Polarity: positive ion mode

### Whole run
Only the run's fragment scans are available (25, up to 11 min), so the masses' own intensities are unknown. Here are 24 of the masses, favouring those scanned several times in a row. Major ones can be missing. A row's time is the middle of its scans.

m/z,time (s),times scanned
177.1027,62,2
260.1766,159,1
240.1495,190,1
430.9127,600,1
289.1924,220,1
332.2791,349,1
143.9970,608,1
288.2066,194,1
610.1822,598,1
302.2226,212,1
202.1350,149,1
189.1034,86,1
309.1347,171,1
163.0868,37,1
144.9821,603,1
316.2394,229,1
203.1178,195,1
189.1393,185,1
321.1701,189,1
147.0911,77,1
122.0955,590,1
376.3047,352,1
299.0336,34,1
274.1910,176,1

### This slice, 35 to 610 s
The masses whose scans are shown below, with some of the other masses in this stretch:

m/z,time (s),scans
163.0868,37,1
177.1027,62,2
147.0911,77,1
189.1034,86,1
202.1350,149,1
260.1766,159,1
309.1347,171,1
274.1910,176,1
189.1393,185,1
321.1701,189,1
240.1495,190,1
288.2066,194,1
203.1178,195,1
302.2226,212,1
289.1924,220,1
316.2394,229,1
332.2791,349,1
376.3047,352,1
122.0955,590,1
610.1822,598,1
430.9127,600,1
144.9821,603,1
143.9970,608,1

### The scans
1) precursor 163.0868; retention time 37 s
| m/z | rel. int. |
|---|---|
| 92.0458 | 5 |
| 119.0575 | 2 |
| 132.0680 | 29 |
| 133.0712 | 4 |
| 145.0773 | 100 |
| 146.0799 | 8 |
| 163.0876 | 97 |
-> [M+H]+ of C9H10N2O; best candidate, uncertain: 2-(1H-benzimidazol-2-yl)ethanol, OCCc1nc2ccccc2[nH]1. Confidence 0.66. Class: Benzimidazoles.
Chance of each structure for C9H10N2O [M+H]+:
  2-(1H-benzimidazol-2-yl)ethanol, OCCc1nc2ccccc2[nH]1: 0.66
  2-(1H-pyrrolo[3,2-b]pyridin-2-yl)ethanol, OCCc1cc2ncccc2[nH]1: 0.03
  none of these: 0.31
Annotated peaks:
  145.0773: C9H9N2+ (H2O lost)
  163.0876: C9H11N2O+ precursor

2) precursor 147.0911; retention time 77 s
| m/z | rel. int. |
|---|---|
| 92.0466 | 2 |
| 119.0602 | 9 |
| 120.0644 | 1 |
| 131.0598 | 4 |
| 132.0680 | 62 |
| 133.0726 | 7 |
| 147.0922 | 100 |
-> [M+H]+ of C9H10N2; best candidate, uncertain: 2-Ethylbenzimidazole, CCc1nc2ccccc2[nH]1. Confidence 0.64.
Chance of each structure for C9H10N2 [M+H]+:
  2-Ethylbenzimidazole, CCc1nc2ccccc2[nH]1: 0.64
  none of these: 0.36
Annotated peaks:
  119.0602: C7H7N2+ (C2H4 lost)
  131.0598: C8H7N2+ (CH4 lost)
  147.0922: C9H11N2+ precursor

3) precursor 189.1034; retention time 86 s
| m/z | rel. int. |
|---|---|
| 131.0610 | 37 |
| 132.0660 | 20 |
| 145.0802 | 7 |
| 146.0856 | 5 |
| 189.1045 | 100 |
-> Likely formula C11H12N2O ([M+H]+, ion C11H13N2O+). Confidence 0.89.
Chance of each structure for C11H12N2O [M+H]+:
  4-imidazo[1,2-a]pyridin-7-ylbutan-2-one, CC(=O)CCc1ccn2ccnc2c1: 0.08
  4-imidazo[1,2-a]pyridin-3-ylbutan-2-one, CC(=O)CCc1cnc2ccccn12: 0.05
  none of these: 0.87
Annotated peaks:
  131.0610: C8H7N2+ (C3H6O lost)

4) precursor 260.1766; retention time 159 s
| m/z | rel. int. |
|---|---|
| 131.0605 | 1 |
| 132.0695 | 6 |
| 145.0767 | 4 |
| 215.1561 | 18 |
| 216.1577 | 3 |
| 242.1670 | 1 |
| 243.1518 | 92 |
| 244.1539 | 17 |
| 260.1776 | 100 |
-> Likely formula C15H21N3O ([M+H]+, ion C15H22N3O+).

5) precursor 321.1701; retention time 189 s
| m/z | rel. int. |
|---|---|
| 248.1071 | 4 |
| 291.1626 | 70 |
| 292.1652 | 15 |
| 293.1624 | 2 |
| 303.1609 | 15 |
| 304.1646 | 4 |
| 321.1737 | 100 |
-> Reads as metal adduct ion. Confidence 0.63.

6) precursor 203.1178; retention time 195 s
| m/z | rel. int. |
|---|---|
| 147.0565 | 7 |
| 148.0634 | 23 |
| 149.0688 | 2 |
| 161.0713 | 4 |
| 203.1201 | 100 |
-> Likely formula C12H14N2O ([M+H]+, ion C12H15N2O+). Confidence 0.84.
Annotated peaks:
  147.0565: C8H7N2O+ (C4H8 lost)
  161.0713: C9H9N2O+ (C3H6 lost)
  203.1201: C12H15N2O+ precursor

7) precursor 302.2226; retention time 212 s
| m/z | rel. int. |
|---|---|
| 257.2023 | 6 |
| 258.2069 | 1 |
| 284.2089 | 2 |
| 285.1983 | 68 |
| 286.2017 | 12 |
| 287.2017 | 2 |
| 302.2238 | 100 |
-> Ranked ion formulas (unconfirmed): C18H28N3O+ 0.84. Top candidate: [M+H]+ of C18H27N3O. Assuming C18H28N3O+: assigned ions: 285.1983 C18H25N2O+, 257.2023 C17H25N2+. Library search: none.

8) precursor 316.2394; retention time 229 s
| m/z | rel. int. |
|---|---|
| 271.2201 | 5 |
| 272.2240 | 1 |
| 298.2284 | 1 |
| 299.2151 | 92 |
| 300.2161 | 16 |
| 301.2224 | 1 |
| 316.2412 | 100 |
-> Ranked ion formulas (unconfirmed): C18H35ClNO+ 0.11. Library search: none.

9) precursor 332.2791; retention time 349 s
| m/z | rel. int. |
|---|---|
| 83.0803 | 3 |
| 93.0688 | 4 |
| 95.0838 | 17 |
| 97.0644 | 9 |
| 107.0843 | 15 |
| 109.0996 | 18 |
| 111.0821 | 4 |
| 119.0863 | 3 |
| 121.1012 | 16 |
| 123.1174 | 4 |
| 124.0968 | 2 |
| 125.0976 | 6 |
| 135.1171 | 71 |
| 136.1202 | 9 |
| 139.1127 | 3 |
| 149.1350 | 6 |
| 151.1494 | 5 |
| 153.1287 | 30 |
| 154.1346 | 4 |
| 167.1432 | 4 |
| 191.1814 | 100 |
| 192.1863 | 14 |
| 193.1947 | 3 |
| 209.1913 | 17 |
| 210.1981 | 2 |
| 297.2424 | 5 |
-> Likely formula C18H34O4 ([M+NH4]+, ion C18H38NO4+). Confidence 0.73.
Chance of each structure for C18H34O4 [M+NH4]+:
  CC(C)CC(C)(C#CC(C)(CC(C)C)OCCO)OCCO: 0.49
  2-(2-hydroxyethoxy)ethyl (Z)-tetradec-9-enoate, CCCCC=CCCCCCCCC(=O)OCCOCCO: 0.04
  none of these: 0.47
Annotated peaks:
  93.0688: C7H9+
  95.0838: C7H11+
  97.0644: C6H9O+
  107.0843: C8H11+
  109.0996: C8H13+
  111.0821: C7H11O+
  121.1012: C9H13+
  125.0976: C8H13O+
  135.1171: C10H15+
  151.1494: C11H19+
  153.1287: C10H17O+
  297.2424: C18H33O3+ (H2O + NH3 lost)

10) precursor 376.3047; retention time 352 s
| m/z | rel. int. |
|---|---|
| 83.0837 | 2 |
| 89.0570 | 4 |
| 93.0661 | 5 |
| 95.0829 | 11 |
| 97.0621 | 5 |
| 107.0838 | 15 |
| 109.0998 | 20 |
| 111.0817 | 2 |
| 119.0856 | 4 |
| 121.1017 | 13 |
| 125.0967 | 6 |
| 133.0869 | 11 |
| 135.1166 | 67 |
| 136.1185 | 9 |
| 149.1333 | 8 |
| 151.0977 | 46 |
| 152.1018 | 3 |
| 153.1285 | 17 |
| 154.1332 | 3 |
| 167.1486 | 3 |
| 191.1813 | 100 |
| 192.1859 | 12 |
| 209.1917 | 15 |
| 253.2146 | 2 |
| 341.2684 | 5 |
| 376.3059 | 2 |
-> Tentative composition C20H42NO5+. Confidence 0.75.
Annotated peaks:
  107.0838: C8H11+
  109.0998: C8H13+
  119.0856: C9H11+
  121.1017: C9H13+
  125.0967: C8H13O+
  135.1166: C10H15+
  149.1333: C11H17+
  151.0977: C6H15O4+
  153.1285: C10H17O+
  191.1813: C14H23+
  341.2684: C20H37O4+ (H2O + NH3 lost)
  376.3059: C20H42NO5+ precursor

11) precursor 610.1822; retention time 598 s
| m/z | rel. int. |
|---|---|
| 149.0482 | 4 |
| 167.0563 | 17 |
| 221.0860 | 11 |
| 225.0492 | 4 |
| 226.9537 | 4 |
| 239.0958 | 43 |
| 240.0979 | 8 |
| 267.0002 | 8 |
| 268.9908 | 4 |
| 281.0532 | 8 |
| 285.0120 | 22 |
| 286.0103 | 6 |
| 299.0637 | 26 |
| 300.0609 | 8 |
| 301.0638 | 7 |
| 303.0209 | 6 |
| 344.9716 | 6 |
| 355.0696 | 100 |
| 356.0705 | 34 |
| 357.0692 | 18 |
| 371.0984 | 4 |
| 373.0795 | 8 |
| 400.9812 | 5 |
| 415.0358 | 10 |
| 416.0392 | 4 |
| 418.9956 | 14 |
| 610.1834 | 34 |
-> Reads as siloxane background ion. Confidence 0.95.

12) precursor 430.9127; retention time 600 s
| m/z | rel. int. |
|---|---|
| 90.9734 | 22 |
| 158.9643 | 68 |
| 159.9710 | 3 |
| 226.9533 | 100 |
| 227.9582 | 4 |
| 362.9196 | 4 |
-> Reads as salt cluster ion. Confidence 0.80.

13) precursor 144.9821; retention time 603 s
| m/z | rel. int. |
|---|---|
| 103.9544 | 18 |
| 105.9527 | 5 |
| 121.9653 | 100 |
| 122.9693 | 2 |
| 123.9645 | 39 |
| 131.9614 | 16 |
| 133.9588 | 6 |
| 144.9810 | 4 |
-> Reads as inorganic or metal-containing ion. Confidence 0.80.

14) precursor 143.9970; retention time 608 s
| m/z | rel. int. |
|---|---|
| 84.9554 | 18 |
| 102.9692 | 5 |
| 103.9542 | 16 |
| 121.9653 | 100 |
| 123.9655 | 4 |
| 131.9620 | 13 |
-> Reads as inorganic or metal-containing ion. Confidence 0.80.

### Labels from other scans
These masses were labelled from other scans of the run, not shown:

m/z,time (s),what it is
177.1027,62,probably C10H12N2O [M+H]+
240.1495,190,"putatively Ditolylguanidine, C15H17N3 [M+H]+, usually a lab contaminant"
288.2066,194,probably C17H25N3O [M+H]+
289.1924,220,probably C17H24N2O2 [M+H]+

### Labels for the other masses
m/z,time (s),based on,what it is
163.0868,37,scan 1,"tentatively 2-(1H-benzimidazol-2-yl)ethanol, C9H10N2O [M+H]+"
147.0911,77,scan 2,"tentatively 2-Ethylbenzimidazole, C9H10N2 [M+H]+"
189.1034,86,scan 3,probably C11H12N2O [M+H]+
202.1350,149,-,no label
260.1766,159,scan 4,probably C15H21N3O [M+H]+
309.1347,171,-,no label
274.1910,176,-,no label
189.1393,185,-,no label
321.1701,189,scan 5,probably a metal adduct ion
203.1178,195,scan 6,probably C12H14N2O [M+H]+
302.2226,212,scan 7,no label
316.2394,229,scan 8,no label
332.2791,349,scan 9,probably C18H34O4 [M+NH4]+
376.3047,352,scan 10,tentatively C20H42NO5+
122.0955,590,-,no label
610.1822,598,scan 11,probably a siloxane background ion
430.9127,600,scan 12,probably a salt cluster ion
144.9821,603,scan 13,probably an inorganic or metal-containing ion
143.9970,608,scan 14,probably an inorganic or metal-containing ion